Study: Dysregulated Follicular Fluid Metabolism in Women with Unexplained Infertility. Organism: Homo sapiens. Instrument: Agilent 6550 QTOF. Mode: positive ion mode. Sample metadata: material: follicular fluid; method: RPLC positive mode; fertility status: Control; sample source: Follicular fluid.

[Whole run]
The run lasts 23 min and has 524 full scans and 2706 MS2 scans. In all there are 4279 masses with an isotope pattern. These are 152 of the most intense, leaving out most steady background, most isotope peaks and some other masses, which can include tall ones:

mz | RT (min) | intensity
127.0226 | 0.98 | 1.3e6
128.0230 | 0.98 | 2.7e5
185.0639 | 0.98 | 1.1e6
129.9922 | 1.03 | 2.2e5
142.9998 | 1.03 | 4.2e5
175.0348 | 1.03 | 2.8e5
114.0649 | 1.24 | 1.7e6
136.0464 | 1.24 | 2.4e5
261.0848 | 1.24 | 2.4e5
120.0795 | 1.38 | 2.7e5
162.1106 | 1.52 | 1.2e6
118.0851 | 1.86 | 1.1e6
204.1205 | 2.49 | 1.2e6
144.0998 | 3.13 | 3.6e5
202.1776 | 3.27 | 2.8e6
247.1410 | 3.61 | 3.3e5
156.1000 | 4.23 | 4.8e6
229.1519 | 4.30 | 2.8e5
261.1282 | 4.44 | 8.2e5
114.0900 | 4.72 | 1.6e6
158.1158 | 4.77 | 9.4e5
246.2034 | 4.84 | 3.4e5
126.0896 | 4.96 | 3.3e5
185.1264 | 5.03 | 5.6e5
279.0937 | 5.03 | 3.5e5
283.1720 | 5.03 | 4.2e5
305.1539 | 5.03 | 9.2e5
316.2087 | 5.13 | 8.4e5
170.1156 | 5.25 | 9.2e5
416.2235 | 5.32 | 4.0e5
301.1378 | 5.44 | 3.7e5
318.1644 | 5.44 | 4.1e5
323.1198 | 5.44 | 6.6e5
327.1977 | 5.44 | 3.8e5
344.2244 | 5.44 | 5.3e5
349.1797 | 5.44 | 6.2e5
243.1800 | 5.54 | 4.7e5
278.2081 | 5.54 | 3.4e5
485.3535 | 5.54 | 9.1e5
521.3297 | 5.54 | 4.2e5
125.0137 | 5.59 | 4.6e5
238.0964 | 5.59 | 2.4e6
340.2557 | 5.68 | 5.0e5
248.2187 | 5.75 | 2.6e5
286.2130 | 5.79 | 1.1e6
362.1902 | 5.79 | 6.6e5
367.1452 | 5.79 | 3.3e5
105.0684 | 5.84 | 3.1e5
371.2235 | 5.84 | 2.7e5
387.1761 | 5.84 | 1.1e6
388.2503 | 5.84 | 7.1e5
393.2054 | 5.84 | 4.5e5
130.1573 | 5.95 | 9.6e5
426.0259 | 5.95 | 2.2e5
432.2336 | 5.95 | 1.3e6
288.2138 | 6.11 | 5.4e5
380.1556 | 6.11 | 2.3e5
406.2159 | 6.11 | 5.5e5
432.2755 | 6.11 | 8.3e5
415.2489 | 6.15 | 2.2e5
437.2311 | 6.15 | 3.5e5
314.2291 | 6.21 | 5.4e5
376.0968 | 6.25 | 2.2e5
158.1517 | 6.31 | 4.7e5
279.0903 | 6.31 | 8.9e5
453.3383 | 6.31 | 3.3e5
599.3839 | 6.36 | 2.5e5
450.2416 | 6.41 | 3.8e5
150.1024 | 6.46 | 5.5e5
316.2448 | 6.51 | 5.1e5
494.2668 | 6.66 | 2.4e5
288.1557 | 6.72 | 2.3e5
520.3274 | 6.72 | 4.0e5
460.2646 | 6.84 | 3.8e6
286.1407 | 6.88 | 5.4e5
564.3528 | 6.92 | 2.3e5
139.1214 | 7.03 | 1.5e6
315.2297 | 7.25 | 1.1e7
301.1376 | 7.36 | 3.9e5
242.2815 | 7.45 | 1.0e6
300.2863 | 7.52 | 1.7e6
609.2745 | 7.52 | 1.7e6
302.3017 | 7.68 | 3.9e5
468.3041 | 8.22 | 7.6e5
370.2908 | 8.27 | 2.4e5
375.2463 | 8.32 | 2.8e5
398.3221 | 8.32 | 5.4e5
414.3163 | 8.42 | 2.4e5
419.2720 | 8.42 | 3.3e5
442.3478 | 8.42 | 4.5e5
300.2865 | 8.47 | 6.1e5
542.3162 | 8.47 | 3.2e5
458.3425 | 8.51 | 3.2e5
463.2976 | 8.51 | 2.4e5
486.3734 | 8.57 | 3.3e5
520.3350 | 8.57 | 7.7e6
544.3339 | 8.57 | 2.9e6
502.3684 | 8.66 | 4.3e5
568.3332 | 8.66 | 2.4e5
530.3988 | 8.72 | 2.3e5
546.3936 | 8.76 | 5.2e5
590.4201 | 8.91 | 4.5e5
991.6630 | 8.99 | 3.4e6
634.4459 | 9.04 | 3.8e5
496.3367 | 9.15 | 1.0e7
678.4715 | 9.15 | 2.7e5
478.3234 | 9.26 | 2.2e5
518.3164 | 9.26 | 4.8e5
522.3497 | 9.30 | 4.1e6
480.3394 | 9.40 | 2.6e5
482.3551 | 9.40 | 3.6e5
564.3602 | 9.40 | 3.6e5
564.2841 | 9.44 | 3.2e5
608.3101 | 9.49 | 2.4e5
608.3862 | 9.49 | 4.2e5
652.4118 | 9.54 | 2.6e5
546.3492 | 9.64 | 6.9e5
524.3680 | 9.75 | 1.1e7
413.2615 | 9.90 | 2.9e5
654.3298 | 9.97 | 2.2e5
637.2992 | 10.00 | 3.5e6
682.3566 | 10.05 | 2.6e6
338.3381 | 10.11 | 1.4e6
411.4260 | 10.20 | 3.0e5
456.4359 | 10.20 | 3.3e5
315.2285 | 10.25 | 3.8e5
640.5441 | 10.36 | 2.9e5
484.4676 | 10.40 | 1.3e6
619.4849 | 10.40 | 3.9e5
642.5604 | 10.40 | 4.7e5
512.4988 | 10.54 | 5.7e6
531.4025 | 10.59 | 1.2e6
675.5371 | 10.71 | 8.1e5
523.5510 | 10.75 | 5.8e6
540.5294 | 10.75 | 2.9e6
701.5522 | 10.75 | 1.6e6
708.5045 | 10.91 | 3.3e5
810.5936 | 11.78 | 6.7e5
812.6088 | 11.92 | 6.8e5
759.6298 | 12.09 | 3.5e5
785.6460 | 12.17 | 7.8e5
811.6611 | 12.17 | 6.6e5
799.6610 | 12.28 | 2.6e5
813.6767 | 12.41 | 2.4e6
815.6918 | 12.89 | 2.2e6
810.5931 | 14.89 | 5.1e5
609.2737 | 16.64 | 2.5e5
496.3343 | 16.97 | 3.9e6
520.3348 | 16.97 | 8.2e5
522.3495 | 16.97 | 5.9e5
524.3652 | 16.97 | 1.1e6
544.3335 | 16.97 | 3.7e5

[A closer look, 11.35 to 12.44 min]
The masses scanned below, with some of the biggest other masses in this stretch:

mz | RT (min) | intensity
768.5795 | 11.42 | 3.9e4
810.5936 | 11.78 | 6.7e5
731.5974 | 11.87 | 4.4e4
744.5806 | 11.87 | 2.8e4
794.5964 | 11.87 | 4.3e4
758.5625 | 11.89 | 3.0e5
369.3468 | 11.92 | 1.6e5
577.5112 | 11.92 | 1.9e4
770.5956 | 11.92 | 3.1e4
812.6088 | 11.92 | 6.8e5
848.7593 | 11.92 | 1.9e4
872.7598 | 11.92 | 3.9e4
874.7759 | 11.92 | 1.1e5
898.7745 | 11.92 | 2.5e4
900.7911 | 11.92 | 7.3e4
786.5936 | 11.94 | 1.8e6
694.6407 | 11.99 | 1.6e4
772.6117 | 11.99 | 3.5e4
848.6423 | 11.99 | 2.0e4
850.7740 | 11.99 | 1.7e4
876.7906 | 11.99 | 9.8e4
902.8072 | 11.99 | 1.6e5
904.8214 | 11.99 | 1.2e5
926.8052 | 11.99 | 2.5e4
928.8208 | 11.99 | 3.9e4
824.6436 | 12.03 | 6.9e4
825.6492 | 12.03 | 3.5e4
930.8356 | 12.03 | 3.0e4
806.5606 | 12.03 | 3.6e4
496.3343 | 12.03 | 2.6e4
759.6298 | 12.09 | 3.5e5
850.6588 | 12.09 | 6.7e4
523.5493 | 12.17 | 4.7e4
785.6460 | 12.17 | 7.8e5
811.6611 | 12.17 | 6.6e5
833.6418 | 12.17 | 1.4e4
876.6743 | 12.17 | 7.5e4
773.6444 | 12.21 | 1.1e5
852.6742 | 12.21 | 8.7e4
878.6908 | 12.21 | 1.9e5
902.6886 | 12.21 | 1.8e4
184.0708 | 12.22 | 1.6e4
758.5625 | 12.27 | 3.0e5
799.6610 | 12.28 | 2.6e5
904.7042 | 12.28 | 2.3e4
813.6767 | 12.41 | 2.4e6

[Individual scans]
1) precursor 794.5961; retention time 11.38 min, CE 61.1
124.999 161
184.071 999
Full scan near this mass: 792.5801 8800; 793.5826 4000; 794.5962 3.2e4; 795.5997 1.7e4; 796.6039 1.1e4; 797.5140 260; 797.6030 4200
Tentative composition C46H85NO7P+.
Fragment ions: 124.999: C2H6O4P+

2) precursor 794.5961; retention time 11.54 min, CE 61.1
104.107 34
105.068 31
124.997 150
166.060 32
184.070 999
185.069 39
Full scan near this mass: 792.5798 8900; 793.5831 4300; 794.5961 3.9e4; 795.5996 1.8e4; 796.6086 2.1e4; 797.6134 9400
Lipid: PC O-38:5 (C46H84NO7P, [M+H]+).

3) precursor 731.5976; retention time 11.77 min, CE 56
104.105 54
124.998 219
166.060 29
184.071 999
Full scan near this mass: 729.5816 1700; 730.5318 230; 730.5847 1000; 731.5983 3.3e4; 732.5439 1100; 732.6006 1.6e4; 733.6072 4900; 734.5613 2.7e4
sphingomyelin; SM 36:1;O2; C41H83N2O6P; [M+H]+.
Fragment ions: 104.105: C5H14NO+; 124.998: C2H6O4P+

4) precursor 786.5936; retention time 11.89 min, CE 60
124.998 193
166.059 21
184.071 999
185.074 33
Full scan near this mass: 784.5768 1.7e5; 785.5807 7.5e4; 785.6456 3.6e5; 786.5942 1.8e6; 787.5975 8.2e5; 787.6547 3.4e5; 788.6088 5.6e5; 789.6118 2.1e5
Lipid: PC 36:2 (C44H84NO8P, [M+H]+).
Fragment ions: 124.998: C2H6O4P+; 184.071: C5H15NO4P+

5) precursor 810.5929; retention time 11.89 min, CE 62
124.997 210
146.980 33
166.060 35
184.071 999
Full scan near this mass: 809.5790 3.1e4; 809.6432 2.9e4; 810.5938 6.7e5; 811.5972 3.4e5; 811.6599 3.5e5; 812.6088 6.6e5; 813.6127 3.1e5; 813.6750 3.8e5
Composition C44H86NNaO8P+; not identified further. Class: Glycerophospholipids. This ion alone may not settle the call.

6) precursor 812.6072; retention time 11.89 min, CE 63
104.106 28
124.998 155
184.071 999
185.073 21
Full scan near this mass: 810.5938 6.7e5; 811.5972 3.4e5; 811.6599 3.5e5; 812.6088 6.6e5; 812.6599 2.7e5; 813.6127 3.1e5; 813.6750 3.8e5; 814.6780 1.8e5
Lipid: PC 38:3 (C46H86NO8P, [M+H]+).
Fragment ions: 124.998: C2H6O4P+; 184.071: C5H15NO4P+

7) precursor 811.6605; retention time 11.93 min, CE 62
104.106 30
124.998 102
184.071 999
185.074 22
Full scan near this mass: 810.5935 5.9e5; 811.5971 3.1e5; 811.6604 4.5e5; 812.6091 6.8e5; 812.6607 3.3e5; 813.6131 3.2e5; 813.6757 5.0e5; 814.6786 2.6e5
A weak lead: SM 42:3;O2, C47H91N2O6P, [M+H]+.
Fragment ions: 184.071: C5H15NO4P+

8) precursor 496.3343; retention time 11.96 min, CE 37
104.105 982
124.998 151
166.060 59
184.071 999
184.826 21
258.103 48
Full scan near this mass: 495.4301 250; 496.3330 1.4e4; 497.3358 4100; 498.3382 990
LPC 16:0, C24H50NO7P, [M+H]+; lysophosphatidylcholine by its class-specific fragments.
Fragment ions: 104.105: C5H14NO+; 124.998: C2H6O4P+; 184.071: C5H15NO4P+

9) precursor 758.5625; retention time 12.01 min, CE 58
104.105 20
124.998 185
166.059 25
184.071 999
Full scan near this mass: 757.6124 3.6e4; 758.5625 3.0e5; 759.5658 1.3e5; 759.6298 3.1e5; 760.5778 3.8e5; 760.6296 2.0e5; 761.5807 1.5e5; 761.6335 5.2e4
[M+H]+ of PC 34:2, C42H80NO8P (rule-based lipid annotation). Only the total of carbons and double bonds is known.
Fragment ions: 124.998: C2H6O4P+

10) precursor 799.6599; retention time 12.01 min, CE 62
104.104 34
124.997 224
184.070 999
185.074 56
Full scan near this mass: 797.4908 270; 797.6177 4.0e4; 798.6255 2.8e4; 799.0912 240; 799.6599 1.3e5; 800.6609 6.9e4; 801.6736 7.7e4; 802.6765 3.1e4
SM 41:2;O2, C46H91N2O6P, [M+H]+; sphingomyelin by its class-specific fragments.
Fragment ions: 124.997: C4HN2O3+

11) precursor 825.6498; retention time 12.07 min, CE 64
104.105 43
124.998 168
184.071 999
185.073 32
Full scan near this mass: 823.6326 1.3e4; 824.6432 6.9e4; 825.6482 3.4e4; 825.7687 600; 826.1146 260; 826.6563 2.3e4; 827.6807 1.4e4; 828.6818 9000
Probably PC O-40:4, C48H90NO7P, as [M+H]+. The selected precursor is its M+1 isotope peak.

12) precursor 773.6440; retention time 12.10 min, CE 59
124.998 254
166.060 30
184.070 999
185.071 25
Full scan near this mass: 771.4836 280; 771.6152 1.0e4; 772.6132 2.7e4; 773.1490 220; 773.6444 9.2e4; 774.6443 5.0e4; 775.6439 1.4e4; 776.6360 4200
Fragments are those of a sphingomyelin. Mass fits SM 39:1;O2, C44H89N2O6P, as [M+H]+.

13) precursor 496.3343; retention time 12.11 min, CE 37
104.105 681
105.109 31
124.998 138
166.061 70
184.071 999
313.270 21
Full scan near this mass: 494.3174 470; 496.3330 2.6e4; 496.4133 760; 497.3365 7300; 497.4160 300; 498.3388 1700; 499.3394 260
Level 3: LPC 16:0 | C24H50NO7P | [M+H]+.
Fragment ions: 124.998: C2H6O4P+; 166.061: C5H13NO3P+; 184.071: C5H15NO4P+

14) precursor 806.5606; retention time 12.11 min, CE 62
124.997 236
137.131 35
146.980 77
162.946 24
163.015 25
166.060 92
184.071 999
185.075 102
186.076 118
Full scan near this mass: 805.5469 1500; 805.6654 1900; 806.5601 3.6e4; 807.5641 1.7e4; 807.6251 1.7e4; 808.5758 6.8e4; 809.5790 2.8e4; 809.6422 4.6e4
Likely formula C46H80NO8P ([M+H]+, ion C46H81NO8P+). Class: Glycerophospholipids.
Fragment ions: 184.071: C5H15NO4P+

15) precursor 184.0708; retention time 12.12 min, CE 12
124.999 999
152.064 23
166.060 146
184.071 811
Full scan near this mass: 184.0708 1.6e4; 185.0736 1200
Composition C5H15NO4P+; not identified further. This scan alone may not settle the call.
Fragment ions: 124.999: C2H6O4P+ (loss of C3H9N); 184.071: precursor

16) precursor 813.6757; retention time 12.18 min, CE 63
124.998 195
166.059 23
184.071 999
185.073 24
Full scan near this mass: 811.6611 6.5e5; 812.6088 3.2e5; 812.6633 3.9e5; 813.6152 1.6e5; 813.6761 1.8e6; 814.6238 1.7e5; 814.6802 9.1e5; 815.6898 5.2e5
Fragments are those of a sphingomyelin. Mass fits SM 42:2;O2, C47H93N2O6P, as [M+H]+.
Fragment ions: 124.998: C2H6O4P+; 184.071: C5H15NO4P+

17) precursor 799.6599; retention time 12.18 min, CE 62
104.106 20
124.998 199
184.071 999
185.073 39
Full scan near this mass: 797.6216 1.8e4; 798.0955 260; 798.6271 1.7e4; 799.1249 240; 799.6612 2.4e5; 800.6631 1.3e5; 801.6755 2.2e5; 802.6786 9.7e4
Fragments are those of a sphingomyelin. Mass fits SM 41:2;O2, C46H91N2O6P, as [M+H]+.
Fragment ions: 184.071: C5H15NO4P+

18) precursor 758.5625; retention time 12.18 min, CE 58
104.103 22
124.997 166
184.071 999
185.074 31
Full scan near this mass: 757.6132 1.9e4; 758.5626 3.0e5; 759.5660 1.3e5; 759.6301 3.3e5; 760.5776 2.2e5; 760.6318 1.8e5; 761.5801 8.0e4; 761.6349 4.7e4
Level 3: PC 34:2 | C42H80NO8P | [M+H]+.
Fragment ions: 184.071: C5H15NO4P+

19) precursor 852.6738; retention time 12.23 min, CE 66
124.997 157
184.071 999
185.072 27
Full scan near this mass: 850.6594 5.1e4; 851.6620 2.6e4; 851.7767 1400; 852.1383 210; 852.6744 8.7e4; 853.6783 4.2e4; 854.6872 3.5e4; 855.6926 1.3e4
Composition C50H95NO7P+; not identified further. Class: Glycerophospholipids.

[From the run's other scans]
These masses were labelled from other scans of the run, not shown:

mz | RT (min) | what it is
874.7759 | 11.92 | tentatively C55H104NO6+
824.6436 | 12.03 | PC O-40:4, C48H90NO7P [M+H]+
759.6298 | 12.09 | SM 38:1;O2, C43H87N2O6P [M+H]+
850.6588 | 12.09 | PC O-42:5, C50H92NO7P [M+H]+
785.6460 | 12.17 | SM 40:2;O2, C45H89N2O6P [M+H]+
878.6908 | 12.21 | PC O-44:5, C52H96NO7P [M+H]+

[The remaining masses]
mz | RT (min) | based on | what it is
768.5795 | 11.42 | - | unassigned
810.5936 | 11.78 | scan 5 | probably C44H86NNaO8P+
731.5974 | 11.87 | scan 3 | SM 36:1;O2, C41H83N2O6P [M+H]+
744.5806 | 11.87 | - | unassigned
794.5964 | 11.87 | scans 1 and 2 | PC O-38:5, C46H84NO7P [M+H]+
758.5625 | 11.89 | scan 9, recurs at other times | PC 34:2, C42H80NO8P [M+H]+ (perhaps background, or a peak's tail)
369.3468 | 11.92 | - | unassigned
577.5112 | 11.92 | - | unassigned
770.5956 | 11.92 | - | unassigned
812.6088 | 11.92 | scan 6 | PC 38:3, C46H86NO8P [M+H]+
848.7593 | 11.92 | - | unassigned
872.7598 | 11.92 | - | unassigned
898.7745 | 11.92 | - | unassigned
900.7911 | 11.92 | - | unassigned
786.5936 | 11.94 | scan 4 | PC 36:2, C44H84NO8P [M+H]+
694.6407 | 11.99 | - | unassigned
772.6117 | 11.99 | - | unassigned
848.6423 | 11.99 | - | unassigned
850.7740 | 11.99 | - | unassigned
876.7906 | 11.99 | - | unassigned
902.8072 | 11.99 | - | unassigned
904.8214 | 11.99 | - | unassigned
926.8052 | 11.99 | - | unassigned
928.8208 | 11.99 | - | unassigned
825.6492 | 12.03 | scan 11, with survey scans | probably an isotope peak of 824.6436
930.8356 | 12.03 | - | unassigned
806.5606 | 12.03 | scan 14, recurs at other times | probably C46H80NO8P [M+H]+ (perhaps background, or a peak's tail)
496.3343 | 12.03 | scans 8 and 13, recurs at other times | LPC 16:0, C24H50NO7P [M+H]+ (perhaps background, or a peak's tail)
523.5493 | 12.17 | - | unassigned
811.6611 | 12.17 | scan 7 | tentatively SM 42:3;O2, C47H91N2O6P [M+H]+
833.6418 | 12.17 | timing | probably [M+Na]+ of the molecule that gives 811.6611 (tentatively SM 42:3;O2)
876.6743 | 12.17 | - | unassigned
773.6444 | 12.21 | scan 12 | SM 39:1;O2, C44H89N2O6P [M+H]+
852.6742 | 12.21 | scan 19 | C50H95NO7P+
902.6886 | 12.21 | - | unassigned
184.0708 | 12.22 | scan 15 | probably C5H15NO4P+
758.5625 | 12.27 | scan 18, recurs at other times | PC 34:2, C42H80NO8P [M+H]+ (perhaps background, or a peak's tail)
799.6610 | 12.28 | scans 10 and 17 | SM 41:2;O2, C46H91N2O6P [M+H]+
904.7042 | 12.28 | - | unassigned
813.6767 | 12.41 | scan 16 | SM 42:2;O2, C47H93N2O6P [M+H]+

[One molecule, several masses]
- At 12.17 min, 2 masses probably come from one molecule, tentatively SM 42:3;O2 (C47H91N2O6P): 811.6611 [M+H]+ and 833.6418 [M+Na]+.